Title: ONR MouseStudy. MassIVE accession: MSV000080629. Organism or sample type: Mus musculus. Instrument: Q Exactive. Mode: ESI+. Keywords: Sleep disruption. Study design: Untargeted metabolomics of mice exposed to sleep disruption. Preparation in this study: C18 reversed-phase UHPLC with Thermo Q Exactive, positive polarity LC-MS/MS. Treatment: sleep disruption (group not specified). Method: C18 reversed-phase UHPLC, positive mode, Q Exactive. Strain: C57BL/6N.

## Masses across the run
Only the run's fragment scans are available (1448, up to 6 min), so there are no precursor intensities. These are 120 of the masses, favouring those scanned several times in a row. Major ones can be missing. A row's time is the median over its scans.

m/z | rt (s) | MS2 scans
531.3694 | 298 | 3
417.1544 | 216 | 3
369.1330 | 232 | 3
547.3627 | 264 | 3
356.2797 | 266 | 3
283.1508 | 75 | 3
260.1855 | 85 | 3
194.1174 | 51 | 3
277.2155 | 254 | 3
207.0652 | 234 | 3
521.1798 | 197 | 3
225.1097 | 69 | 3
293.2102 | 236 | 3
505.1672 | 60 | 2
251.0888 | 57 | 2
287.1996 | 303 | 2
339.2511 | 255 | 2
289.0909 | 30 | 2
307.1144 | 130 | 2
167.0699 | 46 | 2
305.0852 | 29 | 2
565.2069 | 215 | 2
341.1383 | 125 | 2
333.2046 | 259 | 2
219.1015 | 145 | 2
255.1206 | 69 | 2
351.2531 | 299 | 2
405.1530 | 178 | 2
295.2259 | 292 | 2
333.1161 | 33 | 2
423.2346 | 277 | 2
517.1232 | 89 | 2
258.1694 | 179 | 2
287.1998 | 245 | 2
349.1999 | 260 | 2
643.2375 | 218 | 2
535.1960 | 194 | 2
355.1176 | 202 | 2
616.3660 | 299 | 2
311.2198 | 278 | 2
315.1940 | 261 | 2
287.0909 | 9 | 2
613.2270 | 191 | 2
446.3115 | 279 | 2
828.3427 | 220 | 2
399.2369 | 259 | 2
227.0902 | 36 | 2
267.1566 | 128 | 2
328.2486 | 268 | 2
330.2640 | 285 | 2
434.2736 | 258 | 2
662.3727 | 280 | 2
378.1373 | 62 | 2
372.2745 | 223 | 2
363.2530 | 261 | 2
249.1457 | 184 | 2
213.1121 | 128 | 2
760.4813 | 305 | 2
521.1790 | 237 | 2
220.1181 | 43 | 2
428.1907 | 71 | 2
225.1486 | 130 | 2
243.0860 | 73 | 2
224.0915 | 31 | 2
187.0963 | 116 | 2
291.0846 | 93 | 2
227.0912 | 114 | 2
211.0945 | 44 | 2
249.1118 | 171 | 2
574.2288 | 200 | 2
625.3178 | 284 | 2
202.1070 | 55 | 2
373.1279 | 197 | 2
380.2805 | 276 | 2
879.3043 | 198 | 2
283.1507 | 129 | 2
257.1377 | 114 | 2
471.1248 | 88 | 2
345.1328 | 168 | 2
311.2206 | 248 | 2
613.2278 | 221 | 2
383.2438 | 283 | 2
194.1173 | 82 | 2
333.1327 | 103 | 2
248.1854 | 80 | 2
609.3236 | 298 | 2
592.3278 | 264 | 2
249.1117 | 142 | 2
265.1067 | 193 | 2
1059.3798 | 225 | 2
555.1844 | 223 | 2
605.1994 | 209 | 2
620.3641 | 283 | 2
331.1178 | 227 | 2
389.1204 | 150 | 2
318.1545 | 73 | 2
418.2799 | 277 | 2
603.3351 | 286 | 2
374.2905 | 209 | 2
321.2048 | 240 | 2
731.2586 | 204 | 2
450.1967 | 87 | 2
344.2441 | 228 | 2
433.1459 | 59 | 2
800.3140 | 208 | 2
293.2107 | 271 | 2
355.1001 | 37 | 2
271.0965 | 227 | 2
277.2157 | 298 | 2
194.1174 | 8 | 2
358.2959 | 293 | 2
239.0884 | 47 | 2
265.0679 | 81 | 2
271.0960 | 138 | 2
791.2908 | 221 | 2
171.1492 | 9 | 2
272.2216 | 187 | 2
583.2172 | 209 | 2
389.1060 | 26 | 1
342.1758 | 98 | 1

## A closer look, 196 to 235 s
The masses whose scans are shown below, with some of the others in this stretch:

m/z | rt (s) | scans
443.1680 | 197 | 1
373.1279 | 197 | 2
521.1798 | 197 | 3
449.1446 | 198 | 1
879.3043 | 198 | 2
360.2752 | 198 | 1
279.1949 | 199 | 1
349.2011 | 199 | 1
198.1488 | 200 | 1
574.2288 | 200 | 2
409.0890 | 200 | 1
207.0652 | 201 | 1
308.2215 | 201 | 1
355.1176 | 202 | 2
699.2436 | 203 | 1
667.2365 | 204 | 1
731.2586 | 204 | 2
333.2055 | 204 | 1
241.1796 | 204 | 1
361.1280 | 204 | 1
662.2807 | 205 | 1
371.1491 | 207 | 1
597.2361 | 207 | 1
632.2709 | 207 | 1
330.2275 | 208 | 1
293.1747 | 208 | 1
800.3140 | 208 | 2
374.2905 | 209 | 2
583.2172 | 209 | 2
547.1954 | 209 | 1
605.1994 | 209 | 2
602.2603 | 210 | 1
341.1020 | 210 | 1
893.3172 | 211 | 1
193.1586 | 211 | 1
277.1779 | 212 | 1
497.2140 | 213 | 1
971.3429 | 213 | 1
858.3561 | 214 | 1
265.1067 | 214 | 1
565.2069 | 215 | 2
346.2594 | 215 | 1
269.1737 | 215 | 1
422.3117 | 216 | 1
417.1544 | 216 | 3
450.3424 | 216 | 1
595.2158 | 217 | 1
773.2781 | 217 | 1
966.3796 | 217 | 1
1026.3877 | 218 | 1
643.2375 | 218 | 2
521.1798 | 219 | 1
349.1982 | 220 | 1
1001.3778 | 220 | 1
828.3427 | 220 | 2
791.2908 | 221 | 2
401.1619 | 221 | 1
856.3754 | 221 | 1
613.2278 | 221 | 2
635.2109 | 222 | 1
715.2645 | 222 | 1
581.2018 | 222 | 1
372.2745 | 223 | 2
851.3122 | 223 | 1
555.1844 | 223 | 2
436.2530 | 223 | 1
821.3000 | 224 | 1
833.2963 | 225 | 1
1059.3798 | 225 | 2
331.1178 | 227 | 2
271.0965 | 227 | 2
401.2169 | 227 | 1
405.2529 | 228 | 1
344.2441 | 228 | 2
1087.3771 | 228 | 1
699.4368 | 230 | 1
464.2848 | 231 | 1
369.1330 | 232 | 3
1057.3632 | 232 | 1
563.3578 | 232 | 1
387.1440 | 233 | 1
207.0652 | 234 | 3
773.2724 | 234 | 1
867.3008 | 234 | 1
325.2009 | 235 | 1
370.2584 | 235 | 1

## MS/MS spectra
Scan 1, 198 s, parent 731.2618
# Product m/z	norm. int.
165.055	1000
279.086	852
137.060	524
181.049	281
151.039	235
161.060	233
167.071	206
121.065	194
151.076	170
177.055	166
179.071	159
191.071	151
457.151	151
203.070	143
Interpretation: Ranked ion formulas (unconfirmed): C30H43N4O17+, score 0.09.

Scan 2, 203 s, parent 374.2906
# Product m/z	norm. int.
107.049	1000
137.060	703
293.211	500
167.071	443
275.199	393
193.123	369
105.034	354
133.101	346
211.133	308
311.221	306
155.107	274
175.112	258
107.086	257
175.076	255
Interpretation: Ranked ion formulas (unconfirmed): C20H40NO5+, score 0.79. If C20H40NO5+: assigned product ions: 311.221 C18H31O4+, 293.211 C18H29O3+, 275.199 C18H27O2+, 193.123 C12H17O2+, 175.112 C12H15O+, 175.076 C11H11O2+, 167.071 C9H11O3+, 155.107 C9H15O2+, 133.101 C10H13+, 107.086 C8H11+, 107.049 C7H7O+, 105.034 C7H5O+.

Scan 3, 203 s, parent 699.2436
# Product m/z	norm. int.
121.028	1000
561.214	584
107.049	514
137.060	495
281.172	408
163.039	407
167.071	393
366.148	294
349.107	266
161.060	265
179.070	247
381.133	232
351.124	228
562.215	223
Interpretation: Ranked ion formulas (unconfirmed): C25H44N2NaO19+, score 0.21.

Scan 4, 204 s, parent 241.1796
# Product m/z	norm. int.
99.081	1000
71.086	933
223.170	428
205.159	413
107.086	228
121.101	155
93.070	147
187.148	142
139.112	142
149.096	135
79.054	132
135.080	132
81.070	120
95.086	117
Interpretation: A weak lead: FA 14:2;O, C14H24O3, [M+H]+. (p = 0.58).
Peak assignments: 71.086: C5H11+ (loss of C9H14O3); 79.054: C6H7+ (loss of C8H18O3); 81.070: C6H9+ (loss of C8H16O3); 93.070: C7H9+ (loss of C7H16O3); 95.086: C7H11+ (loss of C7H14O3); 99.081: C6H11O+ (loss of C8H14O2); 107.086: C8H11+ (loss of C6H14O3); 121.101: C9H13+ (loss of C5H12O3); 139.112: C9H15O+ (loss of C5H10O2); 187.148: C14H19+ (loss of 3 H2O); 205.159: C14H21O+ (loss of 2 H2O); 223.170: C14H23O2+ (loss of H2O)

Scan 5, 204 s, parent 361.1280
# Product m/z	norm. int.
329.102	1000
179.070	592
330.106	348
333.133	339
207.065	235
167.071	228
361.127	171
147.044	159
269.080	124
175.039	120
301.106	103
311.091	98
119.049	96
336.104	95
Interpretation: Ion C19H21O7+, likely [M+H]+ of C19H20O7; structure open. (p = 0.73).
Peak assignments: 119.049: C8H7O+; 147.044: C9H7O2+; 167.071: C9H11O3+ (loss of C10H10O4); 175.039: C10H7O3+ (loss of C9H14O4); 179.070: C10H11O3+ (loss of C9H10O4); 207.065: C11H11O4+ (loss of C8H10O3); 269.080: C16H13O4+ (loss of C3H8O3); 301.106: C17H17O5+ (loss of C2H4O2); 311.091: C18H15O5+; 329.102: C18H17O6+ (loss of CH4O); 333.133: C18H21O6+ (loss of CO); 361.127: C19H21O7+ (precursor)

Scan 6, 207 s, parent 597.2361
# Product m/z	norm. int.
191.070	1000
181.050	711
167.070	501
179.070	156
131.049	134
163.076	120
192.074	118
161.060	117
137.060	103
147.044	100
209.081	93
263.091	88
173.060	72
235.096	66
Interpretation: Ion C32H37O11+, likely [M+H]+ of C32H36O11; structure open. (p = 0.76). Class: Furanoid lignans.
Peak assignments: 131.049: C9H7O+; 147.044: C9H7O2+; 161.060: C10H9O2+; 163.076: C10H11O2+; 167.070: C9H11O3+; 173.060: C11H9O2+; 179.070: C10H11O3+; 181.050: C9H9O4+; 191.070: C11H11O3+; 209.081: C11H13O4+; 235.096: C13H15O4+; 263.091: C14H15O5+

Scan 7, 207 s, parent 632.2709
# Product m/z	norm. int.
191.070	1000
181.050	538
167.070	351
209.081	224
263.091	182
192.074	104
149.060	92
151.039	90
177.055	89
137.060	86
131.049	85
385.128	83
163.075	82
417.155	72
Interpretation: [M+NH4]+ of C32H38O12; a weak lead is buddlenol C, COc1cc(C(O)C(CO)Oc2c(OC)cc(C3OCC4C(c5cc(OC)c(O)c(OC)c5)OCC34)cc2OC)ccc1O or something close to it. (p = 0.52). Class: Furanoid lignans.
Peak assignments: 131.049: C9H7O+; 149.060: C9H9O2+; 151.039: C8H7O3+; 163.075: C10H11O2+; 167.070: C9H11O3+; 177.055: C10H9O3+; 181.050: C9H9O4+; 191.070: C11H11O3+; 209.081: C11H13O4+; 263.091: C14H15O5+; 385.128: C21H21O7+; 417.155: C22H25O8+

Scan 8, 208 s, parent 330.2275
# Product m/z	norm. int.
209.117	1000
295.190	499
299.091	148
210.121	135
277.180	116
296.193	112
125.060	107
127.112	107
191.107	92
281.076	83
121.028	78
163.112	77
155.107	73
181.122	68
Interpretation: Ion C17H32NO5+, likely [M+NH4]+ of C17H28O5; structure open. Some main peaks are unassigned, so the spectrum may be mixed.

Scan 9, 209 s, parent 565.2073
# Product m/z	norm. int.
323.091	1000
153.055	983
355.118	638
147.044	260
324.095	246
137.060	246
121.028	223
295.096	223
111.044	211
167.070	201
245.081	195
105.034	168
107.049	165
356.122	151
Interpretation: Ion C31H33O10+, likely [M+H]+ of C31H32O10; structure open. (p = 0.81).
Peak assignments: 105.034: C7H5O+; 107.049: C7H7O+; 111.044: C6H7O2+; 121.028: C7H5O2+; 147.044: C9H7O2+; 153.055: C8H9O3+; 167.070: C9H11O3+; 245.081: C14H13O4+; 295.096: C18H15O4+; 323.091: C19H15O5+; 355.118: C20H19O6+

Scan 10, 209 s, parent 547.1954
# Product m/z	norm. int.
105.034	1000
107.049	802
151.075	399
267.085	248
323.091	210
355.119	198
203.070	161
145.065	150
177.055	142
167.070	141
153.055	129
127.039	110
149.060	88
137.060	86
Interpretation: Ion formula probably C31H31O9+. This ion alone may not settle the call. (p = 0.53).
Peak assignments: 105.034: C7H5O+; 107.049: C7H7O+; 127.039: C6H7O3+; 145.065: C10H9O+; 149.060: C9H9O2+; 151.075: C9H11O2+; 153.055: C8H9O3+; 167.070: C9H11O3+; 177.055: C10H9O3+; 203.070: C12H11O3+; 267.085: C13H15O6+; 323.091: C19H15O5+; 355.119: C20H19O6+ (loss of C11H12O3)

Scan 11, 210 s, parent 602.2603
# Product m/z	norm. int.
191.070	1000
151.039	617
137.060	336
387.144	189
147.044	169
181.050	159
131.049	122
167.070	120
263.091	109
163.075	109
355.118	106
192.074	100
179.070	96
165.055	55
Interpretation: [M+NH4]+ of C31H36O11; a weak lead is COc1ccc(C2OCC3C(c4cc(OC)c(OC(CO)C(O)c5ccc(O)c(OC)c5)c(OC)c4)OCC23)cc1O or something close to it. (p = 0.51). Class: Furanoid lignans.
Peak assignments: 131.049: C9H7O+; 147.044: C9H7O2+; 151.039: C8H7O3+; 163.075: C10H11O2+; 165.055: C9H9O3+; 167.070: C9H11O3+; 179.070: C10H11O3+; 181.050: C9H9O4+; 191.070: C11H11O3+; 263.091: C14H15O5+; 355.118: C20H19O6+; 387.144: C21H23O7+

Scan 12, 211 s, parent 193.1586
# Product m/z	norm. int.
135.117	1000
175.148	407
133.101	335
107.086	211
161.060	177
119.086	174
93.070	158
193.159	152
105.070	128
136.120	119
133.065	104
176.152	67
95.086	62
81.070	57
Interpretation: Ion C13H21O+, likely [M+H]+ of C13H20O; structure open. (p = 0.80).
Peak assignments: 81.070: C6H9+ (loss of C7H12O); 93.070: C7H9+ (loss of C6H12O); 95.086: C7H11+ (loss of C6H10O); 105.070: C8H9+ (loss of C5H12O); 107.086: C8H11+ (loss of C5H10O); 119.086: C9H11+ (loss of C4H10O); 133.101: C10H13+ (loss of C3H8O); 135.117: C10H15+ (loss of C3H6O); 175.148: C13H19+ (loss of H2O); 193.159: C13H21O+ (precursor)
Possible structures for C13H20O [M+H]+ (probability): Ionone, CC(=O)C=CC1C(C)=CCCC1(C)C (10%); 1-(3-methyl-6-prop-1-en-2-ylcyclohex-2-en-1-yl)propan-2-one, C=C(C)C1CCC(C)=CC1CC(C)=O (5%); pseudoionone, CC(=O)C=CC=C(C)CCC=C(C)C (4%); something else (81%)

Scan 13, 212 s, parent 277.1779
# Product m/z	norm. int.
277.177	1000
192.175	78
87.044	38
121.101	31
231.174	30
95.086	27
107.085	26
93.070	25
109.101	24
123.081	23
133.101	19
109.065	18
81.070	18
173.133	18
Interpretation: Elutes with scan 8, and together they fit one molecule, C17H28O5, as [M+NH4]+ there and [M+H-2H2O]+ here. From this scan alone: Low-mass fragments fit 133.101 C10H13+, 121.101 C9H13+, 109.101 C8H13+, 109.065 C7H9O+, 107.085 C8H11+, 95.086 C7H11+, 93.070 C7H9+, 87.044 C4H7O2+, 81.070 C6H9+.

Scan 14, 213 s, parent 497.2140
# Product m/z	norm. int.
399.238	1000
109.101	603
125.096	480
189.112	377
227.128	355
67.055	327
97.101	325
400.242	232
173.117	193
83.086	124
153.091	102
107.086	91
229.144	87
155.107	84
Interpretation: Neutral losses: H3PO4 to 399.238. Low-mass fragments fit 109.101 C8H13+, 107.086 C8H11+, 97.101 C7H13+, 83.086 C6H11+, 67.055 C5H7+. Ranked ion formulas (unconfirmed): C21H38O11P+, score 0.31.

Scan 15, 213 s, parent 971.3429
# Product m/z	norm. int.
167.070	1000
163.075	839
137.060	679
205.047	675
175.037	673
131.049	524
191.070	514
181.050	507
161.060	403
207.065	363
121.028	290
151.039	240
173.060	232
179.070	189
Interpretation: Ion formula probably C47H56NO21+. The selected precursor is its M+1 isotope peak. (p = 0.70)

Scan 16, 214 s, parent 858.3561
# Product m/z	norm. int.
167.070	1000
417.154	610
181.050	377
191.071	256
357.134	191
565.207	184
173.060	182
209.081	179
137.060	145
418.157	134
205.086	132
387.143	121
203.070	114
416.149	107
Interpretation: [M+NH4]+ of C43H52O17; a weak lead is COc1cc(C(O)C(CO)Oc2c(OC)cc(C(O)C(CO)Oc3c(OC)cc(C4OCC5C(c6cc(OC)c(O)c(OC)c6)OCC45)cc3OC)cc2OC)ccc1O or something close to it. (p = 0.51). Class: Furanoid lignans.
Peak assignments: 167.070: C9H11O3+; 173.060: C11H9O2+; 181.050: C9H9O4+; 191.071: C11H11O3+; 203.070: C12H11O3+; 205.086: C12H13O3+; 209.081: C11H13O4+; 357.134: C20H21O6+; 387.143: C21H23O7+; 416.149: C25H22NO5+; 417.154: C22H25O8+; 565.207: C31H33O10+
Possible structures for C43H52O17 [M+NH4]+ (probability): COc1cc(C(O)C(CO)Oc2c(OC)cc(C(O)C(CO)Oc3c(OC)cc(C4OCC5C(c6cc(OC)c(O)c(OC)c6)OCC45)cc3OC)cc2OC)ccc1O (13%); 5'-Methoxyhedyotisol A, COc1cc(C(O)C(CO)Oc2c(OC)cc(C3OCC4C(c5cc(OC)c(OC(CO)C(O)c6cc(OC)c(O)c(OC)c6)c(OC)c5)OCC34)cc2OC)ccc1O (8%); COc1ccc(C(O)C(CO)Oc2c(OC)cc(C3OCC4C(c5cc(OC)c(OC(CO)C(O)c6cc(OC)c(O)c(OC)c6)c(OC)c5)OCC34)cc2OC)cc1O (5%); something else (74%)

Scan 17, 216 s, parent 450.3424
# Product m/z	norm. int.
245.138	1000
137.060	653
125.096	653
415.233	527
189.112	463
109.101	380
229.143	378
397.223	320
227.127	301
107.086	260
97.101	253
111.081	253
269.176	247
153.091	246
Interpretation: Low-mass fragments fit 125.096 C8H13O+, 111.081 C7H11O+, 109.101 C8H13+, 107.086 C8H11+, 97.101 C7H13+. Ranked ion formulas (unconfirmed): C23H48NO7+, score 0.46.

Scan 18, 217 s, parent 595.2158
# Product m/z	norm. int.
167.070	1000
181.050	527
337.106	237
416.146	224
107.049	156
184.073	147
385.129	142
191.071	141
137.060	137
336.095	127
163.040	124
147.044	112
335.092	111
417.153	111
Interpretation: Ranked ion formulas (unconfirmed): C32H35O11+, score 0.39.

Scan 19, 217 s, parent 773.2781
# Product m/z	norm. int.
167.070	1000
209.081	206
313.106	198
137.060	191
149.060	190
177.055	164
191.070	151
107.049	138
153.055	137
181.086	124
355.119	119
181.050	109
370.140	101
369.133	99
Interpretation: Ion formula probably C42H45O14+. (p = 0.81).
Peak assignments: 107.049: C7H7O+; 149.060: C9H9O2+; 153.055: C8H9O3+; 167.070: C9H11O3+; 177.055: C10H9O3+; 181.050: C9H9O4+; 181.086: C10H13O3+; 191.070: C11H11O3+; 209.081: C11H13O4+; 313.106: C18H17O5+; 355.119: C20H19O6+; 369.133: C21H21O6+; 370.140: C21H22O6+•

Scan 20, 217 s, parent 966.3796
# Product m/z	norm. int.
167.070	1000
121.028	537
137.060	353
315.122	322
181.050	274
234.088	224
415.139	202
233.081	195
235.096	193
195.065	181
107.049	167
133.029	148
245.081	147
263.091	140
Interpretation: Ion formula probably C49H60NO19+. (p = 0.81).
Peak assignments: 107.049: C7H7O+; 121.028: C7H5O2+; 133.029: C8H5O2+; 167.070: C9H11O3+; 181.050: C9H9O4+; 195.065: C10H11O4+; 233.081: C13H13O4+; 234.088: C13H14O4+•; 235.096: C13H15O4+; 245.081: C14H13O4+; 263.091: C14H15O5+; 315.122: C18H19O5+; 415.139: C22H23O8+

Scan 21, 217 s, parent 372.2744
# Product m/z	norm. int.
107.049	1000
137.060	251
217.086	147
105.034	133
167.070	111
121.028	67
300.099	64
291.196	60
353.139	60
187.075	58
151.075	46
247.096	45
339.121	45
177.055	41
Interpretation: Ion formula probably C20H38NO5+. This ion alone may not settle the call. (p = 0.59).
Peak assignments: 105.034: C7H5O+; 107.049: C7H7O+; 121.028: C7H5O2+; 151.075: C9H11O2+; 167.070: C9H11O3+; 177.055: C10H9O3+; 187.075: C12H11O2+; 291.196: C18H27O3+

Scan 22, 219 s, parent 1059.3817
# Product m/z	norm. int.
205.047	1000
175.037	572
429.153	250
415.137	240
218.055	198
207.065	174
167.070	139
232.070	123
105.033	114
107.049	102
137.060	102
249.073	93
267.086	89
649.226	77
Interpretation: Ion formula probably C53H64NaO21+. (p = 0.58).
Peak assignments: 105.033: C7H5O+; 107.049: C7H7O+; 167.070: C9H11O3+; 175.037: C8H8NaO3+; 205.047: C9H10NaO4+; 207.065: C11H11O4+; 218.055: C10H11NaO4+•; 232.070: C11H13NaO4+•; 249.073: C11H14NaO5+; 267.086: C13H15O6+

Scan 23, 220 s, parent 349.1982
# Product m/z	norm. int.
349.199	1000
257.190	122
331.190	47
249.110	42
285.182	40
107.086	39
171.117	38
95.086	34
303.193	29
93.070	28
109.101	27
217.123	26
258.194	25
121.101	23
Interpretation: Ion formula probably C18H30NaO5+. (p = 0.62).
Peak assignments: 93.070: C7H9+; 95.086: C7H11+; 107.086: C8H11+; 109.101: C8H13+; 121.101: C9H13+; 171.117: C13H15+; 249.110: C12H18NaO4+ (loss of C6H12O); 257.190: C18H25O+; 285.182: C17H26NaO2+ (loss of CH2O2 + H2O); 303.193: C17H28NaO3+ (loss of CH2O2); 331.190: C18H28NaO4+ (loss of H2O); 349.199: C18H30NaO5+ (precursor)

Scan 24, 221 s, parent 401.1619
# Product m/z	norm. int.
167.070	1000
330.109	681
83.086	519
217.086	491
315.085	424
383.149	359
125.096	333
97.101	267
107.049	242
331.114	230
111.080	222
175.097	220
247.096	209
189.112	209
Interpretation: [M+H-H2O]+ of C22H26O8; best candidate, uncertain: syringaresinol, COc1cc(C2OCC3C(c4cc(OC)c(O)c(OC)c4)OCC23)cc(OC)c1O. A better scan would help confirm this. (p = 0.55).
Peak assignments: 83.086: C6H11+; 97.101: C7H13+; 107.049: C7H7O+; 111.080: C7H11O+; 125.096: C8H13O+; 167.070: C9H11O3+; 175.097: C8H15O4+; 189.112: C9H17O4+; 217.086: C13H13O3+ (loss of C9H12O4); 247.096: C14H15O4+ (loss of C8H10O3); 315.085: C17H15O6+ (loss of C5H10O); 330.109: C18H18O6+•; 383.149: C22H23O6+ (loss of H2O)
Possible structures for C22H26O8 [M+H-H2O]+ (probability): syringaresinol, COc1cc(C2OCC3C(c4cc(OC)c(O)c(OC)c4)OCC23)cc(OC)c1O (55%); something else (45%)

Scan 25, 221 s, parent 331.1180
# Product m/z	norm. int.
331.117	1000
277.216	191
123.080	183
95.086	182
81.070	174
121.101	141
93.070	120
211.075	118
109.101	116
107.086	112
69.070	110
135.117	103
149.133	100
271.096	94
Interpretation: Ion formula probably C18H19O6+. (p = 0.63).
Peak assignments: 69.070: C5H9+; 81.070: C6H9+; 93.070: C7H9+; 95.086: C7H11+; 107.086: C8H11+; 109.101: C8H13+; 121.101: C9H13+; 123.080: C8H11O+; 135.117: C10H15+ (loss of C8H4O6); 211.075: C14H11O2+ (loss of C4H8O4); 271.096: C16H15O4+ (loss of C2H4O2); 331.117: C18H19O6+ (precursor)

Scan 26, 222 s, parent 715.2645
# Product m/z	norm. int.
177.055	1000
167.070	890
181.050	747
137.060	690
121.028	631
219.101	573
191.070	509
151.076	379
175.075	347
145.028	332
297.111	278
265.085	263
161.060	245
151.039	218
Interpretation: Ranked ion formulas (unconfirmed): C29H47O20+, score 0.80. Top candidate: [M+H]+ of C29H46O20. If C29H47O20+: fragment formulas: 297.111 C18H17O4+, 265.085 C17H13O3+, 219.101 C13H15O3+, 191.070 C11H11O3+, 181.050 C9H9O4+, 177.055 C10H9O3+, 175.075 C11H11O2+, 167.070 C9H11O3+, 161.060 C10H9O2+, 151.076 C9H11O2+, 151.039 C8H7O3+, 145.028 C9H5O2+, 121.028 C7H5O2+.

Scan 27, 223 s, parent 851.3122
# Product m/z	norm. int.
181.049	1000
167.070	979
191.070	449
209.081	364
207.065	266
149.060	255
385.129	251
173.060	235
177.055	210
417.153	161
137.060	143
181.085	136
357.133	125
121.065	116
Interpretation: No annotation.

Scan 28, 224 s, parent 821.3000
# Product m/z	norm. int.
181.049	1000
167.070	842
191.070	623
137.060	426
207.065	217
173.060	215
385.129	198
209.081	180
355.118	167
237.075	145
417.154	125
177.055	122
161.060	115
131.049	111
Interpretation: Ion formula probably C43H49O16+. (p = 0.78).
Peak assignments: 131.049: C9H7O+; 161.060: C10H9O2+; 167.070: C9H11O3+; 173.060: C11H9O2+; 177.055: C10H9O3+; 181.049: C9H9O4+; 191.070: C11H11O3+; 207.065: C11H11O4+; 209.081: C11H13O4+; 237.075: C12H13O5+; 355.118: C20H19O6+; 385.129: C21H21O7+; 417.154: C22H25O8+

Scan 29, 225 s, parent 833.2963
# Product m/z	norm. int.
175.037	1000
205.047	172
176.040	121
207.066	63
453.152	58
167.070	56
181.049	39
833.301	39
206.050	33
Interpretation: Ion C42H50NaO16+, likely [M+Na]+ of C42H50O16; structure open. (p = 0.82).
Peak assignments: 167.070: C9H11O3+; 175.037: C8H8NaO3+; 205.047: C9H10NaO4+; 207.066: C11H11O4+; 833.301: C42H50NaO16+ (precursor)
Possible structures for C42H50O16 [M+Na]+ (probability): COc1cc(C(O)C(CO)Oc2c(OC)cc(C3OCC4C(c5cc(OC)c(OC(CO)C(O)c6ccc(O)c(OC)c6)c(OC)c5)OCC34)cc2OC)ccc1O (22%); COc1cc(C(O)C(CO)Oc2ccc(C(O)C(CO)Oc3c(OC)cc(C4OCC5C(c6cc(OC)c(O)c(OC)c6)OCC45)cc3OC)cc2OC)ccc1O (6%); COc1cc(C(O)C(CO)Oc2c(OC)cc(C(O)C(CO)Oc3c(OC)cc(C4Oc5c(OC)cc(C=CCO)cc5C4CO)cc3OC)cc2OC)ccc1O (5%); COc1cc(C(O)C(CO)Oc2c(OC)cc(C3OCC4C(c5cc(OC)c(OC(CO)C(O)c6cccc(O)c6OC)c(OC)c5)OCC34)cc2OC)ccc1O (4%); something else (63%)

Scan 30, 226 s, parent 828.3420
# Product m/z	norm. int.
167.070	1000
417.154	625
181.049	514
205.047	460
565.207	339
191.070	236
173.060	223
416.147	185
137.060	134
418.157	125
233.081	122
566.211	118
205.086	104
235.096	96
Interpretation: Comes out with scan 29, and together they fit one molecule, C42H50O16, as [M+Na]+ there and [M+NH4]+ here. That would make the ion C42H54NO16+.
Peak assignments: 167.070: C9H11O3+; 173.060: C11H9O2+; 181.049: C9H9O4+; 191.070: C11H11O3+; 205.086: C12H13O3+; 233.081: C13H13O4+; 235.096: C13H15O4+; 416.147: C22H24O8+•; 417.154: C22H25O8+; 565.207: C31H33O10+
Possible structures for C42H50O16 [M+NH4]+ (probability): COc1cc(C(O)C(CO)Oc2ccc(C(O)C(CO)Oc3c(OC)cc(C4OCC5C(c6cc(OC)c(O)c(OC)c6)OCC45)cc3OC)cc2OC)ccc1O (20%); COc1cc(C(O)C(CO)Oc2c(OC)cc(C3OCC4C(c5cc(OC)c(OC(CO)C(O)c6ccc(O)c(OC)c6)c(OC)c5)OCC34)cc2OC)ccc1O (7%); Phyllostadimer A, COc1cc(C(O)C2COC(c3cc(OC)c(O)c(OC)c3)C(C3COC(C(O)c4ccc(O)c(OC)c4)COC3c3cc(OC)c(O)c(OC)c3)CO2)ccc1O (3%); something else (70%)

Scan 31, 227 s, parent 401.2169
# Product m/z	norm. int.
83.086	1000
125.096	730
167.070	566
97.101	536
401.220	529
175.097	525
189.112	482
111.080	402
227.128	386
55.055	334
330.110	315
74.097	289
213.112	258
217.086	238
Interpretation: Ion formula probably C20H33O8+. (p = 0.70).
Peak assignments: 55.055: C4H7+; 83.086: C6H11+; 97.101: C7H13+; 111.080: C7H11O+; 125.096: C8H13O+; 167.070: C9H11O3+; 175.097: C8H15O4+; 189.112: C9H17O4+; 213.112: C11H17O4+ (loss of C9H16O4); 217.086: C13H13O3+; 227.128: C12H19O4+ (loss of C8H14O4); 401.220: C20H33O8+ (precursor)

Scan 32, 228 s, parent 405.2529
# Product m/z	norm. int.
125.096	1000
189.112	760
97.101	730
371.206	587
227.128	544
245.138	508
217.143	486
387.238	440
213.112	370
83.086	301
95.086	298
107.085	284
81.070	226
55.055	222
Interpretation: Low-mass fragments fit 107.085 C8H11+, 97.101 C7H13+, 95.086 C7H11+, 83.086 C6H11+, 81.070 C6H9+, 55.055 C4H7+.

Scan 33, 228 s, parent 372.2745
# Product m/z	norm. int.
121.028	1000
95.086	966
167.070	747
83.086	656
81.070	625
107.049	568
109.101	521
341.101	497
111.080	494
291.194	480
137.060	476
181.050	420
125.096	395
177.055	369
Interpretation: Ion formula probably C20H38NO5+. (p = 0.72).
Peak assignments: 81.070: C6H9+; 83.086: C6H11+; 95.086: C7H11+; 107.049: C7H7O+; 109.101: C8H13+; 111.080: C7H11O+; 121.028: C7H5O2+; 125.096: C8H13O+; 167.070: C9H11O3+; 177.055: C10H9O3+; 181.050: C9H9O4+

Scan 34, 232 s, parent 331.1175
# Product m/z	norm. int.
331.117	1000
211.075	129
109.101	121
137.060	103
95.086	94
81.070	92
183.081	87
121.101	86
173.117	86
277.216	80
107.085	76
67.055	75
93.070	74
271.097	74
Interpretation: Ion formula probably C18H19O6+. (p = 0.61).
Peak assignments: 67.055: C5H7+; 81.070: C6H9+; 93.070: C7H9+; 95.086: C7H11+; 107.085: C8H11+; 109.101: C8H13+; 121.101: C9H13+; 183.081: C13H11O+ (loss of C5H8O5); 211.075: C14H11O2+ (loss of C4H8O4); 271.097: C16H15O4+ (loss of C2H4O2); 331.117: C18H19O6+ (precursor)

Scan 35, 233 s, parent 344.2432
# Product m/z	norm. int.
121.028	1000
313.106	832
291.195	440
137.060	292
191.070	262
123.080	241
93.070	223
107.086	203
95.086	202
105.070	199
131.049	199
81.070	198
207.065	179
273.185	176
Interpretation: Ion formula probably C18H34NO5+. (p = 0.59).
Peak assignments: 81.070: C6H9+; 93.070: C7H9+; 95.086: C7H11+; 105.070: C8H9+; 107.086: C8H11+; 121.028: C7H5O2+; 123.080: C8H11O+; 131.049: C9H7O+; 273.185: C18H25O2+; 291.195: C18H27O3+ (loss of 2 H2O + NH3)

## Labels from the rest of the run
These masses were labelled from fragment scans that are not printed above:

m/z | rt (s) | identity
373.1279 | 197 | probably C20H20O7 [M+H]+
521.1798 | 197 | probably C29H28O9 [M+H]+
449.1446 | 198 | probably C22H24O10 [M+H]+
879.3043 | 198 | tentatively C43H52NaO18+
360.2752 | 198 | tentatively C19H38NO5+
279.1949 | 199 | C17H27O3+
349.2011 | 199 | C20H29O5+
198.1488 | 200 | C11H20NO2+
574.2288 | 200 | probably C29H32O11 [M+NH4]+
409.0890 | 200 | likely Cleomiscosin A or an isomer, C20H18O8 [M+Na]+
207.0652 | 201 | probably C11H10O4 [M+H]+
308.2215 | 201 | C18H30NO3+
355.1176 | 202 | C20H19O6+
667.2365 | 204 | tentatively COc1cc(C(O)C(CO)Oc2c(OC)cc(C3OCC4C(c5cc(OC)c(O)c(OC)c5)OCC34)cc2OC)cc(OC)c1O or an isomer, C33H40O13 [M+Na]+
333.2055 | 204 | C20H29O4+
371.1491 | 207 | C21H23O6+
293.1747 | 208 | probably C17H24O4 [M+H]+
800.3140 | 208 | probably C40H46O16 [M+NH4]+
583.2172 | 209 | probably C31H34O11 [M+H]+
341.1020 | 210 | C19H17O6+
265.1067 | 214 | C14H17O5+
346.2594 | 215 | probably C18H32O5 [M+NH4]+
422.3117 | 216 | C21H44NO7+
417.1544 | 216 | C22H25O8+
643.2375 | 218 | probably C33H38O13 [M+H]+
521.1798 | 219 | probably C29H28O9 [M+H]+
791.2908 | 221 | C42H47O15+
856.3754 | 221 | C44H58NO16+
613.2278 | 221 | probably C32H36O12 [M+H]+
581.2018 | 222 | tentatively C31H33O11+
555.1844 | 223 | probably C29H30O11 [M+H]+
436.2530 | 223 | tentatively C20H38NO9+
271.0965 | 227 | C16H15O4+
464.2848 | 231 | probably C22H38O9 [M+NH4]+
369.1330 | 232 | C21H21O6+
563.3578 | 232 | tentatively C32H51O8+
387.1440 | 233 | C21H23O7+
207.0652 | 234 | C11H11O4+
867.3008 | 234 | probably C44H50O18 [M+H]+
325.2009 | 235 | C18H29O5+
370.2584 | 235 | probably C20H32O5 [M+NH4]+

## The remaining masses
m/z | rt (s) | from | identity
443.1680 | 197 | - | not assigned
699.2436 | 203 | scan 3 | not assigned
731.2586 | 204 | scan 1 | not assigned
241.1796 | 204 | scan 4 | tentatively FA 14:2;O, C14H24O3 [M+H]+
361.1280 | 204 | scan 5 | probably C19H20O7 [M+H]+
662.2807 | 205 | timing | probably [M+NH4]+ of the molecule that gives 667.2365 (C33H40O13)
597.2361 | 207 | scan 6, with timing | probably [M+H-H2O]+ of the molecule that gives 632.2709 (tentatively buddlenol C or an isomer)
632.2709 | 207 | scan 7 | tentatively buddlenol C or an isomer, C32H38O12 [M+NH4]+
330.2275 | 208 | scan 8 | probably C17H28O5 [M+NH4]+ (the spectrum may be mixed)
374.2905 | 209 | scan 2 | not assigned
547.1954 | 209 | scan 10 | tentatively C31H31O9+
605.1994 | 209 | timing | probably [M+Na]+ of the molecule that gives 583.2172 (C31H34O11)
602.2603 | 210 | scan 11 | tentatively COc1ccc(C2OCC3C(c4cc(OC)c(OC(CO)C(O)c5ccc(O)c(OC)c5)c(OC)c4)OCC23)cc1O or an isomer, C31H36O11 [M+NH4]+
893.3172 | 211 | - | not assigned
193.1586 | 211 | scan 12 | probably C13H20O [M+H]+
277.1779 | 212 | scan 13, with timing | probably [M+H-2H2O]+ of the molecule that gives 330.2275 (C17H28O5)
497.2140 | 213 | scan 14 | not assigned
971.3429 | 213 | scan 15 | perhaps an isotope peak of C47H56NO21+
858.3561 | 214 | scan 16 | tentatively COc1cc(C(O)C(CO)Oc2c(OC)cc(C(O)C(CO)Oc3c(OC)cc(C4OCC5C(c6cc(OC)c(O)c(OC)c6)OCC45)cc3OC)cc2OC)ccc1O or an isomer, C43H52O17 [M+NH4]+
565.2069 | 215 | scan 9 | probably C31H32O10 [M+H]+
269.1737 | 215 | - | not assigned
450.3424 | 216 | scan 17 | not assigned
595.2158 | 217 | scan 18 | not assigned
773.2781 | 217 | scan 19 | tentatively C42H45O14+
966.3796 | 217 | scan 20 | tentatively C49H60NO19+
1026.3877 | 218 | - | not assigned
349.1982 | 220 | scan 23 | tentatively C18H30NaO5+
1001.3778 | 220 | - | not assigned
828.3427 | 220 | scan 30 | probably C42H50O16 [M+NH4]+
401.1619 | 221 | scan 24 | tentatively syringaresinol, C22H26O8 [M+H-H2O]+
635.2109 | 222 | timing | probably [M+Na]+ of the molecule that gives 613.2278 (C32H36O12)
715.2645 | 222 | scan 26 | not assigned
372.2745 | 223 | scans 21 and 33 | tentatively C20H38NO5+
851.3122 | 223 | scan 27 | not assigned
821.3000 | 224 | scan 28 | tentatively C43H49O16+
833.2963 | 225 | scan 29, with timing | probably [M+Na]+ of the molecule that gives 828.3427 (C42H50O16)
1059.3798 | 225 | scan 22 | tentatively C53H64NaO21+
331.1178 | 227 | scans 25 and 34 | tentatively C18H19O6+
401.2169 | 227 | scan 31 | tentatively C20H33O8+
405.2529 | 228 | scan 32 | not assigned
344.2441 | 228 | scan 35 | tentatively C18H34NO5+
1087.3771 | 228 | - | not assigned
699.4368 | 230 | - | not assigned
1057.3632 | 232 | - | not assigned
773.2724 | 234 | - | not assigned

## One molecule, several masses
- At 204 s, 2 masses probably come from one molecule, tentatively COc1cc(C(O)C(CO)Oc2c(OC)cc(C3OCC4C(c5cc(OC)c(O)c(OC)c5)OCC34)cc2OC)cc(OC)c1O or an isomer (C33H40O13): 667.2365 [M+Na]+ and 662.2807 [M+NH4]+.
- At 207 s, 2 masses probably come from one molecule, tentatively buddlenol C or an isomer (C32H38O12): 632.2709 [M+NH4]+ and 597.2361 [M+H-H2O]+.
- At 208 s, 2 masses probably come from one molecule, C17H28O5: 330.2275 [M+NH4]+ and 277.1779 [M+H-2H2O]+.
- At 209 s, 2 masses probably come from one molecule, C31H34O11: 583.2172 [M+H]+ and 605.1994 [M+Na]+.
- At 220 s, 2 masses probably come from one molecule, C42H50O16: 828.3427 [M+NH4]+ and 833.2963 [M+Na]+.
- At 221 s, 2 masses probably come from one molecule, C32H36O12: 613.2278 [M+H]+ and 635.2109 [M+Na]+.